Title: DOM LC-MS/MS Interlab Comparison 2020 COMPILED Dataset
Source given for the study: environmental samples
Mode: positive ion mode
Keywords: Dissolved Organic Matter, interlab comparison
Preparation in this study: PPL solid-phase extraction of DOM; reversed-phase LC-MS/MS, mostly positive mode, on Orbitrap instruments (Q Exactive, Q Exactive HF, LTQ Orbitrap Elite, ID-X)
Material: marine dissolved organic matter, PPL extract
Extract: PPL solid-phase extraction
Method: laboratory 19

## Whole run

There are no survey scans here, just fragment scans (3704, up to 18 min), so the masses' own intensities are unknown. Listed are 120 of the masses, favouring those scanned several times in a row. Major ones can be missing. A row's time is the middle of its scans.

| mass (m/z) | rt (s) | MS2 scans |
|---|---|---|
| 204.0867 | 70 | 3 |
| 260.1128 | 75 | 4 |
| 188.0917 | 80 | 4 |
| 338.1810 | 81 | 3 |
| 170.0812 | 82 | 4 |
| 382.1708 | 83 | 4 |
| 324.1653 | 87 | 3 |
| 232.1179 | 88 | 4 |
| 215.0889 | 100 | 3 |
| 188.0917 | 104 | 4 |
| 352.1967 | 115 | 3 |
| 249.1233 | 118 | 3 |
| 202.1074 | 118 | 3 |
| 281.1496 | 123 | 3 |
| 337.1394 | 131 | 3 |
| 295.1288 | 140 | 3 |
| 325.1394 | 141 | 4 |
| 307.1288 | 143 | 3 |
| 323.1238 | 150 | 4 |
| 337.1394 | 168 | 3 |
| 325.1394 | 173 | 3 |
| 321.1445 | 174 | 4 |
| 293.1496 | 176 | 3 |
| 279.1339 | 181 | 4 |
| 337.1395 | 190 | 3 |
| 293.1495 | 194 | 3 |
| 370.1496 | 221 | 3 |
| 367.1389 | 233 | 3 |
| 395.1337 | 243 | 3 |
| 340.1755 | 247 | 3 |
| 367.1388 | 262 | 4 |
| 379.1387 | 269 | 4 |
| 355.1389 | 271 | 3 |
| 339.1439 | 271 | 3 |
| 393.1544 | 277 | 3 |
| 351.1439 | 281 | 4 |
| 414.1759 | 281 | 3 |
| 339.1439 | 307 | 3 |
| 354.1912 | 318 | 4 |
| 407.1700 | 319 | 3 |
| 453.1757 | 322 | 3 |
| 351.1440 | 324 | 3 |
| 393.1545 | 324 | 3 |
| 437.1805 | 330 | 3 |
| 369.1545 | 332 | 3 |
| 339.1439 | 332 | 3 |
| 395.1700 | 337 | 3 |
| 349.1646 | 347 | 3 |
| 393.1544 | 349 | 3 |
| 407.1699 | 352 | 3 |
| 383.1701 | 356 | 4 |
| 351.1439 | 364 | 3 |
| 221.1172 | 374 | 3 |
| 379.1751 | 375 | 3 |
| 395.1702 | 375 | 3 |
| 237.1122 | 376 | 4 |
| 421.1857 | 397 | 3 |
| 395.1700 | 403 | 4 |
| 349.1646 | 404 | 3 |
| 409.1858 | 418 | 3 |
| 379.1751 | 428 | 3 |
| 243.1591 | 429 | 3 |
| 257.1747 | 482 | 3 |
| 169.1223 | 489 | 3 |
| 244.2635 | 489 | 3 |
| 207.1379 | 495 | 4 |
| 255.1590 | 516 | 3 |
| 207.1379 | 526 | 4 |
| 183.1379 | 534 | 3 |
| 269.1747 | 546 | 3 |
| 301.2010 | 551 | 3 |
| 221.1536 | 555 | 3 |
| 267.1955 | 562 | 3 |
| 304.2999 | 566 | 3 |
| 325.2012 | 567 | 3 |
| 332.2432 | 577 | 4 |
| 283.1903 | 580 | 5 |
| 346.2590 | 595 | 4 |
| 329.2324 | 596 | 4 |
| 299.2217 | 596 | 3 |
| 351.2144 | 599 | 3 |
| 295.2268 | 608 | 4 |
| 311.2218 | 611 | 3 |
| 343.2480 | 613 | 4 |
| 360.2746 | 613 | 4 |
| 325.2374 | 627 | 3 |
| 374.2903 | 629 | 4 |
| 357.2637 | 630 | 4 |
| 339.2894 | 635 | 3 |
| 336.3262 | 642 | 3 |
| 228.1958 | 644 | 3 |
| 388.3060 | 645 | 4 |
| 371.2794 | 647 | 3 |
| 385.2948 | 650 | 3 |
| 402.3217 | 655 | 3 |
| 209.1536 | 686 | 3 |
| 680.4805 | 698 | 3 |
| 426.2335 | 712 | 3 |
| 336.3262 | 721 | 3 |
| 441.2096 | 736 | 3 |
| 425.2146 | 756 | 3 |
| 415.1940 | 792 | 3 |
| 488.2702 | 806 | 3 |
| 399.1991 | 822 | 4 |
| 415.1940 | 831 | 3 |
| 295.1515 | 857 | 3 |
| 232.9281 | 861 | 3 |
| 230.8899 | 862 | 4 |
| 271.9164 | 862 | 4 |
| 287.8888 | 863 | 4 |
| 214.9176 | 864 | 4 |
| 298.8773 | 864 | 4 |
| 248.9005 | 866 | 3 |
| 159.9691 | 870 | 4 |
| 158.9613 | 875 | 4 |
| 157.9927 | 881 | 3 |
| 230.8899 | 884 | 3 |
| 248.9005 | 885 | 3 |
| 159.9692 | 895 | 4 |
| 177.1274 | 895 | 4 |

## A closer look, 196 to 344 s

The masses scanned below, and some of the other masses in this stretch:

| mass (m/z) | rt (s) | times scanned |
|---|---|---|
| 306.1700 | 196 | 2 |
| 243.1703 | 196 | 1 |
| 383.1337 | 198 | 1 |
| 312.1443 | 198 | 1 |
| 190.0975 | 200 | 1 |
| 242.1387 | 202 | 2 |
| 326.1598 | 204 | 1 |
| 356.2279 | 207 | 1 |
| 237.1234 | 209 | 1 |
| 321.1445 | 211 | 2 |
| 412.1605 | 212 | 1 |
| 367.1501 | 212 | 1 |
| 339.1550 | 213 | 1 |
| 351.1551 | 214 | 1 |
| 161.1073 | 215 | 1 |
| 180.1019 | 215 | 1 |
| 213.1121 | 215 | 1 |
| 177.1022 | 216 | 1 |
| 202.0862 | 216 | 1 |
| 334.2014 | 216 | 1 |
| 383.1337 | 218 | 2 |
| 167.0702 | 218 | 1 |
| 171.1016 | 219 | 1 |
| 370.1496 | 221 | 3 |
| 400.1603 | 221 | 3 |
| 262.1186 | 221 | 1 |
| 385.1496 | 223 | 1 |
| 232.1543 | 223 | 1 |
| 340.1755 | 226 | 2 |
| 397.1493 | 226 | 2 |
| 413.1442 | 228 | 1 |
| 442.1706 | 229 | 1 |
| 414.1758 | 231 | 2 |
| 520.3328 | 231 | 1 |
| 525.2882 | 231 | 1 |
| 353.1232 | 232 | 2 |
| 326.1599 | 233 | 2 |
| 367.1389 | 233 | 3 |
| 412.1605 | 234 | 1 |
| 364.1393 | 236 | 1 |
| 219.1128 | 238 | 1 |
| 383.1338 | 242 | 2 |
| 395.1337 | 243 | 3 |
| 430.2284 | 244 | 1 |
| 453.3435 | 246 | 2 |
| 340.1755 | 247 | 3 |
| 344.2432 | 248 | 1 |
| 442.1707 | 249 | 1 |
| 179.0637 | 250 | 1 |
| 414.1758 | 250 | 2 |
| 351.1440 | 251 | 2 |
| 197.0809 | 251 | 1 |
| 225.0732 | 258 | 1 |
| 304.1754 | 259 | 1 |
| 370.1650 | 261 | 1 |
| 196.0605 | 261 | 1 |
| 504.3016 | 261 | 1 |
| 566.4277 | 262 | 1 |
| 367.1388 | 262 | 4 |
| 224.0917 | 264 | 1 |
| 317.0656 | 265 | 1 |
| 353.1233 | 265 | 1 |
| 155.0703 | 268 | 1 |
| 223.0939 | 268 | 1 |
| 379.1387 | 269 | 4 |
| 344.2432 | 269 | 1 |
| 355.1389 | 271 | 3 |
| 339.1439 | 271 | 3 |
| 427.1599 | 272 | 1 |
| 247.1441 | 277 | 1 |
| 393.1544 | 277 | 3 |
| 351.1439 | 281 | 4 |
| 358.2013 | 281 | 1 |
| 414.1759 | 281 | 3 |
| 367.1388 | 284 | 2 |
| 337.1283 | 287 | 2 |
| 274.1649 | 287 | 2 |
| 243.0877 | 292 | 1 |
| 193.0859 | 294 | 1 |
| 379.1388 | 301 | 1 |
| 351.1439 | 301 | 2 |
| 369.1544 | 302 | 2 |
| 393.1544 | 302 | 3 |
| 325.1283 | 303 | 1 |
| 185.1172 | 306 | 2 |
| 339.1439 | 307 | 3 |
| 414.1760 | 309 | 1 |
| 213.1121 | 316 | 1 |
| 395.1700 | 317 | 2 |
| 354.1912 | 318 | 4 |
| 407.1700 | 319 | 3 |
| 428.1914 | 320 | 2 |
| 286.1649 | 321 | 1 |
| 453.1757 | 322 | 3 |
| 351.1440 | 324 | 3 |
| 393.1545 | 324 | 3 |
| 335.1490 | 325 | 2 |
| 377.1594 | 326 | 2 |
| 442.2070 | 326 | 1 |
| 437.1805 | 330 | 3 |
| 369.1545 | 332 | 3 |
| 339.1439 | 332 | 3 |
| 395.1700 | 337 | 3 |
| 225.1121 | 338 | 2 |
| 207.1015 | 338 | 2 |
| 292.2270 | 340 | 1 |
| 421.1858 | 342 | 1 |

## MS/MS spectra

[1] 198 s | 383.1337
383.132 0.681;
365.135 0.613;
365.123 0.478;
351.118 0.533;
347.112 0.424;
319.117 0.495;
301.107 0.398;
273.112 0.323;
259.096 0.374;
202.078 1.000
C18H23O9+; most likely C18H22O9 as [M+H]+. No structure assigned. Confidence 0.91.
Fragment ions: 383.132 = C18H23O9+ precursor | 365.123 = C18H21O8+ loss of H2O | 347.112 = C18H19O7+ loss of 2 H2O | 319.117 = C17H19O6+ loss of CH2O2 + H2O | 301.107 = C17H17O5+ | 273.112 = C16H17O4+ | 259.096 = C15H15O4+

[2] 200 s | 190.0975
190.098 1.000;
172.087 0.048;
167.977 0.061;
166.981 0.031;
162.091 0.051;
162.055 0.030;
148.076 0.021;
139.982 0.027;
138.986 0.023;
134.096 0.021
Best ion formula, uncertain: C10H12N3O+. The call may need more than this one scan.

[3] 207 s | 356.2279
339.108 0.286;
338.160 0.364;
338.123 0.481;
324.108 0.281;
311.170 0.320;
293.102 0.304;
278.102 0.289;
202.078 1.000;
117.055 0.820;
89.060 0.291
Losses from the precursor: C2H7N to 311.170. Fragments with one fitting formula: 117.055 C5H9O3+, 89.060 C4H9O2+.

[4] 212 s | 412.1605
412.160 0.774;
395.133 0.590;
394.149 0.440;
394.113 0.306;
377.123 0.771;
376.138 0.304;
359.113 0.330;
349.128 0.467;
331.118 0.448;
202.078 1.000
Ion formula C19H26NO9+; adduct and structure open. Confidence 1.00.
Fragment ions: 412.160 = C19H26NO9+ precursor | 395.133 = C19H23O9+ loss of NH3 | 394.149 = C19H24NO8+ loss of H2O | 377.123 = C19H21O8+ loss of H2O + NH3 | 376.138 = C19H22NO7+ loss of 2 H2O | 359.113 = C19H19O7+ loss of 2 H2O + NH3 | 349.128 = C18H21O7+ loss of CH5NO2 | 331.118 = C18H19O6+

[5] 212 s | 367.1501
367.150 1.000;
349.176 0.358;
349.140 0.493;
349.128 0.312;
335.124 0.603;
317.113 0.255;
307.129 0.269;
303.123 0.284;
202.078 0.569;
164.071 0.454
C17H23N2O7+; most likely C17H22N2O7 as [M+H]+. No structure assigned. Confidence 0.81.
Fragment ions: 367.150 = C17H23N2O7+ precursor | 349.140 = C17H21N2O6+ loss of H2O | 335.124 = C16H19N2O6+ loss of CH4O | 317.113 = C16H17N2O5+ | 307.129 = C15H19N2O5+ loss of C2H4O2 | 164.071 = C9H10NO2+

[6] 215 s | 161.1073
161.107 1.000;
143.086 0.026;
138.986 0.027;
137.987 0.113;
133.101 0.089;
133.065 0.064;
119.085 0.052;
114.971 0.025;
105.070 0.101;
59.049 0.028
Best ion formula, uncertain: C10H13N2+.

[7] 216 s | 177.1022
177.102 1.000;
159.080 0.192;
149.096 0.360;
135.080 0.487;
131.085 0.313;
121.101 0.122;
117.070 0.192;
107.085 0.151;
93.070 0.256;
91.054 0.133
Ion formula C10H13N2O+; adduct and structure open. Confidence 0.99.
Fragment ions: 177.102 = C10H13N2O+ precursor | 135.080 = C9H11O+ loss of CH2N2 | 117.070 = C9H9+ loss of CH4N2O | 107.085 = C8H11+ loss of C2H2N2O | 93.070 = C7H9+ loss of C3H4N2O | 91.054 = C7H7+ loss of C3H6N2O

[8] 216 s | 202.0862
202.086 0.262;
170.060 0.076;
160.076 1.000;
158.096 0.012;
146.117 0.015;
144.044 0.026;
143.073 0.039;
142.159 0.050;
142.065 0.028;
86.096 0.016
Ion formula C12H12NO2+; adduct and structure open. Confidence 1.00.
Fragment ions: 170.060 = C11H8NO+ loss of CH4O | 160.076 = C10H10NO+ loss of C2H2O

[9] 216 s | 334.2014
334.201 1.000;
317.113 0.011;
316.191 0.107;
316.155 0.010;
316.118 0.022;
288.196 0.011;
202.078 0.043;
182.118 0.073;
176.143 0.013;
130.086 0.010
C19H28NO4+; most likely C19H27NO4 as [M+H]+. No structure assigned. Confidence 0.93.
Candidates for C19H27NO4 [M+H]+, with the chance of each: Drotebanol, COc1ccc2c(c1OC)C13CCN(C)C(C2)C1(O)CCC(O)C3 (0.31) | C=C1CC(O)C2C(OC(=O)C2N2CCCCC2)C2C(C)C(=O)CC12 (0.06) | not listed (0.63)
Fragment ions: 334.201 = C19H28NO4+ precursor | 316.191 = C19H26NO3+ loss of H2O | 288.196 = C18H26NO2+ loss of CH2O2 | 182.118 = C10H16NO2+ | 176.143 = C12H18N+ | 130.086 = C6H12NO2+

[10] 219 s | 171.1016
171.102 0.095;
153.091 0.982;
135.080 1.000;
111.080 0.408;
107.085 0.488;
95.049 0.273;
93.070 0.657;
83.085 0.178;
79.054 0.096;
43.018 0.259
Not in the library, but it fragments like a known compound (CC=CC(CC(=O)O)CC(=O)O) offset by -1.9793 = +CH2 -O. So [M+H]+ of C9H14O3. Treat the relationship as a lead only.
Fragment ions: 171.102 = C9H15O3+ precursor | 153.091 = C9H13O2+ loss of H2O | 135.080 = C9H11O+ loss of 2 H2O | 111.080 = C7H11O+ loss of C2H4O2 | 107.085 = C8H11+ loss of CH2O2 + H2O | 95.049 = C6H7O+ loss of C3H8O2 | 93.070 = C7H9+ loss of C2H6O3 | 83.085 = C6H11+ loss of C3H4O3 | 79.054 = C6H7+ loss of C3H8O3

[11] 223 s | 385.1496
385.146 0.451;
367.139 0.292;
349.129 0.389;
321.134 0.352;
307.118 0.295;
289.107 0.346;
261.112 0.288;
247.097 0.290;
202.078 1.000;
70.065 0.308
Losses from the precursor: H2O to 367.139, 2 H2O to 349.129, CH2O2 + H2O to 321.134. Fragments with one fitting formula: 70.065 C4H8N+.

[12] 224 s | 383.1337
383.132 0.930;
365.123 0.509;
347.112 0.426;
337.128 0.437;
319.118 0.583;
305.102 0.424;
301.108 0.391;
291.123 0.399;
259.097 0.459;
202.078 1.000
Ion formula C18H23O9+; adduct and structure open. Confidence 1.00.
Fragment ions: 383.132 = C18H23O9+ precursor | 365.123 = C18H21O8+ loss of H2O | 347.112 = C18H19O7+ loss of 2 H2O | 337.128 = C17H21O7+ loss of CH2O2 | 319.118 = C17H19O6+ loss of CH2O2 + H2O | 305.102 = C16H17O6+ loss of C2H6O3 | 301.108 = C17H17O5+ | 291.123 = C16H19O5+ loss of C2H4O4 | 259.097 = C15H15O4+

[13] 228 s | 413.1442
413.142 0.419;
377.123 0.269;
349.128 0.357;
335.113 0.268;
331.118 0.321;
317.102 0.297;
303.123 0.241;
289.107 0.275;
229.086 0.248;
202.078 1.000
C19H25O10+; most likely C19H24O10 as [M+H]+. No structure assigned. Confidence 0.74.
Fragment ions: 413.142 = C19H25O10+ precursor | 377.123 = C19H21O8+ loss of 2 H2O | 349.128 = C18H21O7+ loss of CH2O2 + H2O | 335.113 = C17H19O7+ loss of C2H6O3 | 331.118 = C18H19O6+ | 317.102 = C17H17O6+ | 303.123 = C17H19O5+ | 289.107 = C16H17O5+ | 229.086 = C14H13O3+

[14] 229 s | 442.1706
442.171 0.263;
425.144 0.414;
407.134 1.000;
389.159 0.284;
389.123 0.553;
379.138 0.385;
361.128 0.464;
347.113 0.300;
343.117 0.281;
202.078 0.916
Ion formula C20H28NO10+; adduct and structure open. Confidence 0.99.
Fragment ions: 442.171 = C20H28NO10+ precursor | 425.144 = C20H25O10+ loss of NH3 | 407.134 = C20H23O9+ loss of H2O + NH3 | 389.123 = C20H21O8+ loss of 2 H2O + NH3 | 379.138 = C19H23O8+ loss of CH5NO2 | 361.128 = C19H21O7+ | 347.113 = C18H19O7+ | 343.117 = C19H19O6+

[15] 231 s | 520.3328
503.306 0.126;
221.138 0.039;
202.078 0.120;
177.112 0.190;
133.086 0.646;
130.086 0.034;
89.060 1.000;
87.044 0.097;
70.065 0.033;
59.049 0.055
Ion formula C22H50NO12+; adduct and structure open. Confidence 0.98.
Fragment ions: 503.306 = C22H47O12+ loss of NH3 | 177.112 = C8H17O4+ | 133.086 = C6H13O3+ | 89.060 = C4H9O2+ | 87.044 = C4H7O2+ | 59.049 = C3H7O+

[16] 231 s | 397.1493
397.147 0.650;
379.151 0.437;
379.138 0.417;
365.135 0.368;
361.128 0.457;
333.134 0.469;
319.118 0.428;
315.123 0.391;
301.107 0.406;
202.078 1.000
Ion formula C19H25O9+; adduct and structure open. Confidence 0.99.
Fragment ions: 397.147 = C19H25O9+ precursor | 379.138 = C19H23O8+ loss of H2O | 361.128 = C19H21O7+ loss of 2 H2O | 333.134 = C18H21O6+ loss of CH2O2 + H2O | 319.118 = C17H19O6+ loss of C2H6O3 | 315.123 = C18H19O5+ | 301.107 = C17H17O5+

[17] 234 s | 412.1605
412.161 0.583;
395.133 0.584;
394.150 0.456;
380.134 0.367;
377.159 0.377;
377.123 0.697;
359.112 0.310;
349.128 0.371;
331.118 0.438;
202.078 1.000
Best ion formula, uncertain: C19H26NO9+. Confidence 0.76.
Fragment ions: 412.161 = C19H26NO9+ precursor | 395.133 = C19H23O9+ loss of NH3 | 394.150 = C19H24NO8+ loss of H2O | 380.134 = C18H22NO8+ loss of CH4O | 377.123 = C19H21O8+ loss of H2O + NH3 | 359.112 = C19H19O7+ loss of 2 H2O + NH3 | 349.128 = C18H21O7+ loss of CH5NO2 | 331.118 = C18H19O6+

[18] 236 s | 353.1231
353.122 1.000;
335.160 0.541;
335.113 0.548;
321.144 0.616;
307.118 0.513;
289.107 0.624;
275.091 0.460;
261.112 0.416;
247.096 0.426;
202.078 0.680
C17H21O8+; most likely C17H20O8 as [M+H]+. No structure assigned. Confidence 0.92.
Fragment ions: 353.122 = C17H21O8+ precursor | 335.113 = C17H19O7+ loss of H2O | 307.118 = C16H19O6+ loss of CH2O2 | 289.107 = C16H17O5+ loss of CH2O2 + H2O | 275.091 = C15H15O5+ loss of C2H6O3 | 261.112 = C15H17O4+ loss of C2H4O4 | 247.096 = C14H15O4+

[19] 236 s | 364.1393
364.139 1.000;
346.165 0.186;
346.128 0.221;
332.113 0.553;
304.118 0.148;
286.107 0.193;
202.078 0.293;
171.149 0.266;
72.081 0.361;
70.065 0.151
Best ion formula, uncertain: C18H22NO7+. Another ion of the same compound would help confirm this. Confidence 0.71.
Fragment ions: 364.139 = C18H22NO7+ precursor | 346.128 = C18H20NO6+ loss of H2O | 332.113 = C17H18NO6+ loss of CH4O | 304.118 = C16H18NO5+ loss of C2H4O2 | 286.107 = C16H16NO4+ loss of C2H6O3 | 72.081 = C4H10N+ | 70.065 = C4H8N+

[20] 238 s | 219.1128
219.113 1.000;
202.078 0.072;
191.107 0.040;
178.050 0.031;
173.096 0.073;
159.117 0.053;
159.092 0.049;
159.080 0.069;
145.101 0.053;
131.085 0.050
C12H15N2O2+; most likely C12H14N2O2 as [M+H]+. No structure assigned. Confidence 0.88.
Fragment ions: 219.113 = C12H15N2O2+ precursor | 159.092 = C10H11N2+ loss of C2H4O2 | 159.080 = C11H11O+ loss of CH4N2O | 145.101 = C11H13+ loss of CH2N2O2 | 131.085 = C10H11+ loss of C2H4N2O2

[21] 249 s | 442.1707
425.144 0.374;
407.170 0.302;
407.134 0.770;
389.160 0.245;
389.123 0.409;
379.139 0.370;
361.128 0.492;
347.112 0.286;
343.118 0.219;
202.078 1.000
C20H28NO10+; most likely C20H24O10 as [M+NH4]+. No structure assigned. Confidence 0.97.
Fragment ions: 425.144 = C20H25O10+ loss of NH3 | 407.134 = C20H23O9+ loss of H2O + NH3 | 389.123 = C20H21O8+ loss of 2 H2O + NH3 | 379.139 = C19H23O8+ loss of CH5NO2 | 361.128 = C19H21O7+ | 347.112 = C18H19O7+ | 343.118 = C19H19O6+

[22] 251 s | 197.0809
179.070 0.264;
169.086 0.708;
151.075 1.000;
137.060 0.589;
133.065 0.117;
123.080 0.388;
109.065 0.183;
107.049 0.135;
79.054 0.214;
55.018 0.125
Level 3: related to the [M+H]+ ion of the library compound, CC(C(=O)O)=C1CCC2(C)CCC(=O)C(C)C2C1=O, with -C5H8 (-68.0626 Da). So [M+H]+ of C10H12O4. The scaffold is a hypothesis.
Fragment ions: 179.070 = C10H11O3+ loss of H2O | 169.086 = C9H13O3+ loss of CO | 151.075 = C9H11O2+ loss of CH2O2 | 137.060 = C8H9O2+ loss of C2H4O2 | 133.065 = C9H9O+ loss of CH2O2 + H2O | 109.065 = C7H9O+ loss of C3H4O3 | 107.049 = C7H7O+ loss of C3H6O3 | 79.054 = C6H7+ | 55.018 = C3H3O+

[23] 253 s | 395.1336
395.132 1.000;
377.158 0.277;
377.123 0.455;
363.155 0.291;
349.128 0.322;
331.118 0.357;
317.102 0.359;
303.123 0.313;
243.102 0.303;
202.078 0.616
Ion formula C19H23O9+; adduct and structure open. Confidence 0.99.
Fragment ions: 395.132 = C19H23O9+ precursor | 377.123 = C19H21O8+ loss of H2O | 349.128 = C18H21O7+ loss of CH2O2 | 331.118 = C18H19O6+ loss of CH2O2 + H2O | 317.102 = C17H17O6+ loss of C2H6O3 | 303.123 = C17H19O5+ loss of C2H4O4 | 243.102 = C15H15O3+

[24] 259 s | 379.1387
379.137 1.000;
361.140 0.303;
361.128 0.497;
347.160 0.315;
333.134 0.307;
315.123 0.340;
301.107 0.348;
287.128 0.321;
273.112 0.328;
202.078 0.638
Ion formula C19H23O8+; adduct and structure open. Confidence 1.00.
Fragment ions: 379.137 = C19H23O8+ precursor | 361.128 = C19H21O7+ loss of H2O | 333.134 = C18H21O6+ loss of CH2O2 | 315.123 = C18H19O5+ loss of CH2O2 + H2O | 301.107 = C17H17O5+ loss of C2H6O3 | 287.128 = C17H19O4+ loss of C2H4O4 | 273.112 = C16H17O4+

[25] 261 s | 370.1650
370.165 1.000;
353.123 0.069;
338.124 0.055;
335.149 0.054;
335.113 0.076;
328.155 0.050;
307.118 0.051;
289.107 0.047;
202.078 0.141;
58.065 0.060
[M+H]+ of C21H23NO5: Diacetylmorphine (Heroin), CC(=O)Oc1ccc2c3c1OC1C(OC(C)=O)C=CC4C(C2)N(C)CCC341, or an isomer much like it. Confidence 0.90.
Candidates for C21H23NO5 [M+H]+, with the chance of each: Diacetylmorphine (Heroin), CC(=O)Oc1ccc2c3c1OC1C(OC(C)=O)C=CC4C(C2)N(C)CCC341 (0.12) | not listed (0.88)
Fragment ions: 370.165 = C21H24NO5+ precursor | 328.155 = C19H22NO4+ loss of C2H2O | 289.107 = C16H17O5+ loss of C5H7N | 58.065 = C3H8N+

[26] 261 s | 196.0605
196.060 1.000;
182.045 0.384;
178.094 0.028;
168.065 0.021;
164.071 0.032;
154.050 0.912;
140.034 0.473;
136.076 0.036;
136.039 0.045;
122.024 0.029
C9H10NO4+; most likely C9H9NO4 as [M+H]+. No structure assigned. Confidence 0.97.
Candidates for C9H9NO4 [M+H]+, with the chance of each: COC(=O)c1cccc(C(=O)OC)n1 (0.10) | not listed (0.90)
Fragment ions: 196.060 = C9H10NO4+ precursor | 182.045 = C8H8NO4+ loss of CH2 | 154.050 = C7H8NO3+ loss of C2H2O | 140.034 = C6H6NO3+ loss of C3H4O | 136.039 = C7H6NO2+ loss of C2H4O2

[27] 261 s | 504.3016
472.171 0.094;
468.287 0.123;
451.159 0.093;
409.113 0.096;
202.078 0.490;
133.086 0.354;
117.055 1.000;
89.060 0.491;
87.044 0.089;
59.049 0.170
C21H46NO12+; most likely C21H42O12 as [M+NH4]+. No structure assigned. Confidence 0.94.
Candidates for C21H42O12 [M+NH4]+, with the chance of each: COC(=O)COCCOCCOCCOCCOCCOCCOCCOCCOCCO (0.16) | not listed (0.84)
Fragment ions: 133.086 = C6H13O3+ | 117.055 = C5H9O3+ | 89.060 = C4H9O2+ | 87.044 = C4H7O2+ | 59.049 = C3H7O+

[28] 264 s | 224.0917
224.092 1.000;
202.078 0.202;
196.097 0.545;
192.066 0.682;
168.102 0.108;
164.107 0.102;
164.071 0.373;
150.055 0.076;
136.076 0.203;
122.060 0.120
Ion formula C11H14NO4+; adduct and structure open. Confidence 1.00.
Fragment ions: 224.092 = C11H14NO4+ precursor | 196.097 = C10H14NO3+ loss of CO | 192.066 = C10H10NO3+ loss of CH4O | 168.102 = C9H14NO2+ loss of C2O2 | 164.071 = C9H10NO2+ loss of C2H4O2 | 150.055 = C8H8NO2+ loss of C3H6O2 | 136.076 = C8H10NO+ loss of C3H4O3 | 122.060 = C7H8NO+

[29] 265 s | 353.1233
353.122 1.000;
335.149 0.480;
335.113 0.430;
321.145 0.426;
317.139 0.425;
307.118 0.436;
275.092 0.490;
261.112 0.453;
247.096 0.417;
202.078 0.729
Ion formula C17H21O8+; adduct and structure open. Confidence 0.99.
Fragment ions: 353.122 = C17H21O8+ precursor | 335.113 = C17H19O7+ loss of H2O | 307.118 = C16H19O6+ loss of CH2O2 | 275.092 = C15H15O5+ loss of C2H6O3 | 261.112 = C15H17O4+ loss of C2H4O4 | 247.096 = C14H15O4+

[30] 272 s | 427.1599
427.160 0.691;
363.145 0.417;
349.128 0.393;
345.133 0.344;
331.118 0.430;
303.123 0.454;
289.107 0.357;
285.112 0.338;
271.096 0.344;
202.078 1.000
Ion formula C20H27O10+; adduct and structure open. Confidence 0.97.
Fragment ions: 427.160 = C20H27O10+ precursor | 363.145 = C19H23O7+ loss of CH2O2 + H2O | 349.128 = C18H21O7+ loss of C2H6O3 | 345.133 = C19H21O6+ | 331.118 = C18H19O6+ | 303.123 = C17H19O5+ | 289.107 = C16H17O5+ | 285.112 = C17H17O4+

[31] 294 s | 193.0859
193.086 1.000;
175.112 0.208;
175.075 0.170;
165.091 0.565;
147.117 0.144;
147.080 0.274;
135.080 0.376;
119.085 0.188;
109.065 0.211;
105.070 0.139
Ion formula C11H13O3+; adduct and structure open. Confidence 1.00.
Fragment ions: 193.086 = C11H13O3+ precursor | 175.075 = C11H11O2+ loss of H2O | 165.091 = C10H13O2+ loss of CO | 147.080 = C10H11O+ loss of CH2O2 | 135.080 = C9H11O+ loss of C2H2O2 | 119.085 = C9H11+ loss of C2H2O3 | 109.065 = C7H9O+ loss of C4H4O2 | 105.070 = C8H9+ loss of C3H4O3

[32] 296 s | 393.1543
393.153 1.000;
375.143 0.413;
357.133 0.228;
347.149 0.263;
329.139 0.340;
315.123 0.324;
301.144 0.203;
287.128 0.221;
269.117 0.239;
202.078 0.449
C20H25O8+; most likely C20H24O8 as [M+H]+. No structure assigned. Confidence 0.88.
Fragment ions: 393.153 = C20H25O8+ precursor | 375.143 = C20H23O7+ loss of H2O | 357.133 = C20H21O6+ loss of 2 H2O | 347.149 = C19H23O6+ loss of CH2O2 | 329.139 = C19H21O5+ loss of CH2O2 + H2O | 315.123 = C18H19O5+ loss of C2H6O3 | 301.144 = C18H21O4+ loss of C2H4O4 | 287.128 = C17H19O4+ | 269.117 = C17H17O3+

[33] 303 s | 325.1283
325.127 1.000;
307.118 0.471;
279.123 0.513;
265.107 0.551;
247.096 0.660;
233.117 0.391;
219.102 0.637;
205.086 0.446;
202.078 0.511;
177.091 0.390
C16H21O7+; most likely C16H20O7 as [M+H]+. No structure assigned. Confidence 0.85.
Fragment ions: 325.127 = C16H21O7+ precursor | 307.118 = C16H19O6+ loss of H2O | 279.123 = C15H19O5+ loss of CH2O2 | 265.107 = C14H17O5+ loss of C2H4O2 | 247.096 = C14H15O4+ loss of C2H6O3 | 233.117 = C14H17O3+ loss of C2H4O4 | 219.102 = C13H15O3+ | 205.086 = C12H13O3+ | 177.091 = C11H13O2+

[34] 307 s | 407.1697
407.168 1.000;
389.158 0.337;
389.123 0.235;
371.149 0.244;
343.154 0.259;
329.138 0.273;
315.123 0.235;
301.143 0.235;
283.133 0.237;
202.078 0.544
C21H27O8+; most likely C21H26O8 as [M+H]+. No structure assigned. Confidence 0.89.
Fragment ions: 407.168 = C21H27O8+ precursor | 389.158 = C21H25O7+ loss of H2O | 371.149 = C21H23O6+ loss of 2 H2O | 343.154 = C20H23O5+ loss of CH2O2 + H2O | 329.138 = C19H21O5+ loss of C2H6O3 | 315.123 = C18H19O5+ loss of C3H8O3 | 301.143 = C18H21O4+ | 283.133 = C18H19O3+

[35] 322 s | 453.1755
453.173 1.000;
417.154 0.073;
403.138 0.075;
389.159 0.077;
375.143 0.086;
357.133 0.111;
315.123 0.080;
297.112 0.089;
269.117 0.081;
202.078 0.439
Ion formula C22H29O10+; adduct and structure open. Confidence 0.93.
Fragment ions: 453.173 = C22H29O10+ precursor | 417.154 = C22H25O8+ loss of 2 H2O | 403.138 = C21H23O8+ | 389.159 = C21H25O7+ loss of CH2O2 + H2O | 375.143 = C20H23O7+ loss of C2H6O3 | 357.133 = C20H21O6+ | 315.123 = C18H19O5+ | 269.117 = C17H17O3+

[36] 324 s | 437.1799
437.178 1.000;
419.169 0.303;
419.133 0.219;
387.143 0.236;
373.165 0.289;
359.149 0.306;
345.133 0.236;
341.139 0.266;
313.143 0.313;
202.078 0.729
Ion formula C22H29O9+; adduct and structure open. Confidence 0.99.
Fragment ions: 437.178 = C22H29O9+ precursor | 419.169 = C22H27O8+ loss of H2O | 387.143 = C21H23O7+ | 373.165 = C21H25O6+ loss of CH2O2 + H2O | 359.149 = C20H23O6+ loss of C2H6O3 | 345.133 = C19H21O6+ loss of C3H8O3 | 341.139 = C20H21O5+ | 313.143 = C19H21O4+

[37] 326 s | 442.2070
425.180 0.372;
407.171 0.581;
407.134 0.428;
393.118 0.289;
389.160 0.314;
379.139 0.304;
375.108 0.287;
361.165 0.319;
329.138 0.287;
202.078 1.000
C21H32NO9+; most likely C21H28O9 as [M+NH4]+. No structure assigned. Confidence 0.95.
Fragment ions: 425.180 = C21H29O9+ loss of NH3 | 407.171 = C21H27O8+ loss of H2O + NH3 | 389.160 = C21H25O7+ loss of 2 H2O + NH3 | 379.139 = C19H23O8+ | 361.165 = C20H25O6+ | 329.138 = C19H21O5+

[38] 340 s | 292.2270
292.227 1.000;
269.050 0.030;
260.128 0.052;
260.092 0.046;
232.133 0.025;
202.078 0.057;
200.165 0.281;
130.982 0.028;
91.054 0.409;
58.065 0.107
C18H30NO2+; most likely C18H30NO2 as [M]+. No structure assigned. Confidence 0.91.
Candidates for C18H30NO2 [M]+, with the chance of each: C[N+](C)(CCCCCCCCC(=O)O)Cc1ccccc1 (in silico) (0.16) | not listed (0.84)
Fragment ions: 292.227 = C18H30NO2+ precursor | 200.165 = C11H22NO2+ loss of C7H8 | 91.054 = C7H7+ | 58.065 = C3H8N+

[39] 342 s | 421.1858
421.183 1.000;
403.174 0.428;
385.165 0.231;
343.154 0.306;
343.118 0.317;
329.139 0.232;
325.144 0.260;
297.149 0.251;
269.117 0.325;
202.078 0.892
C22H29O8+; most likely C22H28O8 as [M+H]+. No structure assigned. Confidence 0.87.
Fragment ions: 421.183 = C22H29O8+ precursor | 403.174 = C22H27O7+ loss of H2O | 385.165 = C22H25O6+ loss of 2 H2O | 343.154 = C20H23O5+ loss of C2H6O3 | 343.118 = C19H19O6+ | 329.139 = C19H21O5+ loss of C3H8O3 | 325.144 = C20H21O4+ | 297.149 = C19H21O3+ | 269.117 = C17H17O3+

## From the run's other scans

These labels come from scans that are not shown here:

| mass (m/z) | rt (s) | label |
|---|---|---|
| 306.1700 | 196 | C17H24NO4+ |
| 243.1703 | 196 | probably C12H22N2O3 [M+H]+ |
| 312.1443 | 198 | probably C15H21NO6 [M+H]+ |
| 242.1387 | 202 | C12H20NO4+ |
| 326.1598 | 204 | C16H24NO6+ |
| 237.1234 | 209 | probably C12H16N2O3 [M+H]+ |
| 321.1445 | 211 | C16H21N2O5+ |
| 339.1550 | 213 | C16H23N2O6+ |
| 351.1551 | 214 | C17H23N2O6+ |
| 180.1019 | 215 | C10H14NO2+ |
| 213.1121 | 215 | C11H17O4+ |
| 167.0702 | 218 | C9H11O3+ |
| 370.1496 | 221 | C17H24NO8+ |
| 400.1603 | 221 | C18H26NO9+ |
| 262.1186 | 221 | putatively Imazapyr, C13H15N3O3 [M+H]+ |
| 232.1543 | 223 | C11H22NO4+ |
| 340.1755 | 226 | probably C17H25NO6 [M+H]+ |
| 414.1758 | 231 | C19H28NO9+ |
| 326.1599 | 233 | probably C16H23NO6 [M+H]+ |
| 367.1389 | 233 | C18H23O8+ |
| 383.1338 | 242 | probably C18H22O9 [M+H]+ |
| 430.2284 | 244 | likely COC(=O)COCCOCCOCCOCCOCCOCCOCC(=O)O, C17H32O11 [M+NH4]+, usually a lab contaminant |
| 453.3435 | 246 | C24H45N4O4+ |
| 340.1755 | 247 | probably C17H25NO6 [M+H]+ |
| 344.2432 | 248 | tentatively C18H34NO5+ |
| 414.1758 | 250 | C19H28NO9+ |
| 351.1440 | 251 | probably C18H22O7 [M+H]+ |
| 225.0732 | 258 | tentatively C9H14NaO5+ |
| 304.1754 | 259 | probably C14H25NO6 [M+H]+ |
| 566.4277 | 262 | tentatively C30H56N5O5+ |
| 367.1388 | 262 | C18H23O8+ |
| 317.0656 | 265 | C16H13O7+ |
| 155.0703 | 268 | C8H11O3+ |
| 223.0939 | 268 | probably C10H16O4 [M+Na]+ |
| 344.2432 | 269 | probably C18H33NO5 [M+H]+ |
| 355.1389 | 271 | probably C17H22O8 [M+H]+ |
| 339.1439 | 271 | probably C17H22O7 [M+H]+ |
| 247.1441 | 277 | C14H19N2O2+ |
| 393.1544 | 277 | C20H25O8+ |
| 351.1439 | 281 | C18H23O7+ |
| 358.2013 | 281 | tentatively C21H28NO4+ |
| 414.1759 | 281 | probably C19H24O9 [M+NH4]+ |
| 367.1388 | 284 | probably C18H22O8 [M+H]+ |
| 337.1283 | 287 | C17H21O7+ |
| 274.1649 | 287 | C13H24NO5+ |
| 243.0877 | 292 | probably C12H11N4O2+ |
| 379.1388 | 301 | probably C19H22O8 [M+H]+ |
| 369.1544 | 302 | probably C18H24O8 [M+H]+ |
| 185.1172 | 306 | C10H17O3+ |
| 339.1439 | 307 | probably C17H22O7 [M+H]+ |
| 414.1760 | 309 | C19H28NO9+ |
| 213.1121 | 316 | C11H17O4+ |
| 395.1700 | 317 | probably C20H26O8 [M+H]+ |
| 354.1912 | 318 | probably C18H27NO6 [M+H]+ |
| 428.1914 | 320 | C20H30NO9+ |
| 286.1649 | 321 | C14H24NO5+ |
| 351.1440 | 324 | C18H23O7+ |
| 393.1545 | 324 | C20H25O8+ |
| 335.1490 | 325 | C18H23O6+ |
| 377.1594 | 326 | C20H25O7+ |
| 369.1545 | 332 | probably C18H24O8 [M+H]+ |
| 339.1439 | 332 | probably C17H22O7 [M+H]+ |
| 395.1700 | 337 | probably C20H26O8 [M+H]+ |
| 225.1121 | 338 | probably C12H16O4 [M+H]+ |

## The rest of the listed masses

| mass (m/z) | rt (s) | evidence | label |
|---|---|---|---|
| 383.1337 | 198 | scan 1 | probably C18H22O9 [M+H]+ |
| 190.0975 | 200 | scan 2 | tentatively C10H12N3O+ |
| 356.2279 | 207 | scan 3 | unassigned |
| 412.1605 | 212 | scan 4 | C19H26NO9+ |
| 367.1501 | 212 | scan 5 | probably C17H22N2O7 [M+H]+ |
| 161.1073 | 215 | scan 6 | tentatively C10H13N2+ |
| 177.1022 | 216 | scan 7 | C10H13N2O+ |
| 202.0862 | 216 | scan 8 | C12H12NO2+ |
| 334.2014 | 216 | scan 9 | probably C19H27NO4 [M+H]+ |
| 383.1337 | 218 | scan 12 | C18H23O9+ |
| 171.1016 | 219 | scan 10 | probably C9H14O3 [M+H]+ |
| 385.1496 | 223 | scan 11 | unassigned |
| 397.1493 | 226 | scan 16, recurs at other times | C19H25O9+ (perhaps background, or a peak's tail) |
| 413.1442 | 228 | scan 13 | probably C19H24O10 [M+H]+ |
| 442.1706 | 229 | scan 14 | C20H28NO10+ |
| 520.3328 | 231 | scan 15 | C22H50NO12+ |
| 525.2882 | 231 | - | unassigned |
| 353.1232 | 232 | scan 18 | probably C17H20O8 [M+H]+ |
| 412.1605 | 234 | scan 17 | tentatively C19H26NO9+ |
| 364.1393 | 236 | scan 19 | tentatively C18H22NO7+ |
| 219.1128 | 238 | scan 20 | probably C12H14N2O2 [M+H]+ |
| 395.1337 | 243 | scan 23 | C19H23O9+ |
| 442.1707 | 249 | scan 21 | probably C20H24O10 [M+NH4]+ |
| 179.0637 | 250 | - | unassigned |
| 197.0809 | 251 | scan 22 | probably C10H12O4 [M+H]+ |
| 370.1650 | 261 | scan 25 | Diacetylmorphine (Heroin) or an isomer, C21H23NO5 [M+H]+ |
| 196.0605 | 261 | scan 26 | probably C9H9NO4 [M+H]+ |
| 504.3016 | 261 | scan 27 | probably C21H42O12 [M+NH4]+ |
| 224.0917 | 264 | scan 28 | C11H14NO4+ |
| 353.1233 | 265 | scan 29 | C17H21O8+ |
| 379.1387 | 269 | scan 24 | C19H23O8+ |
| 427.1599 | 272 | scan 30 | C20H27O10+ |
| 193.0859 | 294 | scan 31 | C11H13O3+ |
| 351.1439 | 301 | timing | probably [M+H-H2O]+ of the molecule that gives 369.1544 (C18H24O8) |
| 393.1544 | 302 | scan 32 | probably C20H24O8 [M+H]+ |
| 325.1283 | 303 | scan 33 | probably C16H20O7 [M+H]+ |
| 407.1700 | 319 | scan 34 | probably C21H26O8 [M+H]+ |
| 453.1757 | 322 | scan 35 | C22H29O10+ |
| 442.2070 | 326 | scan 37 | probably C21H28O9 [M+NH4]+ |
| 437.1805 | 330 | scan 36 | C22H29O9+ |
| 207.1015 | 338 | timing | probably [M+H-H2O]+ of the molecule that gives 225.1121 (C12H16O4) |
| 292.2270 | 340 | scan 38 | probably C18H30NO2 [M]+ |
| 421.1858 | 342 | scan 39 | probably C22H28O8 [M+H]+ |

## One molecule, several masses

- At 302 s, 2 masses probably come from one molecule, C18H24O8: 369.1544 [M+H]+ and 351.1439 [M+H-H2O]+.
- At 338 s, 2 masses probably come from one molecule, C12H16O4: 225.1121 [M+H]+ and 207.1015 [M+H-H2O]+.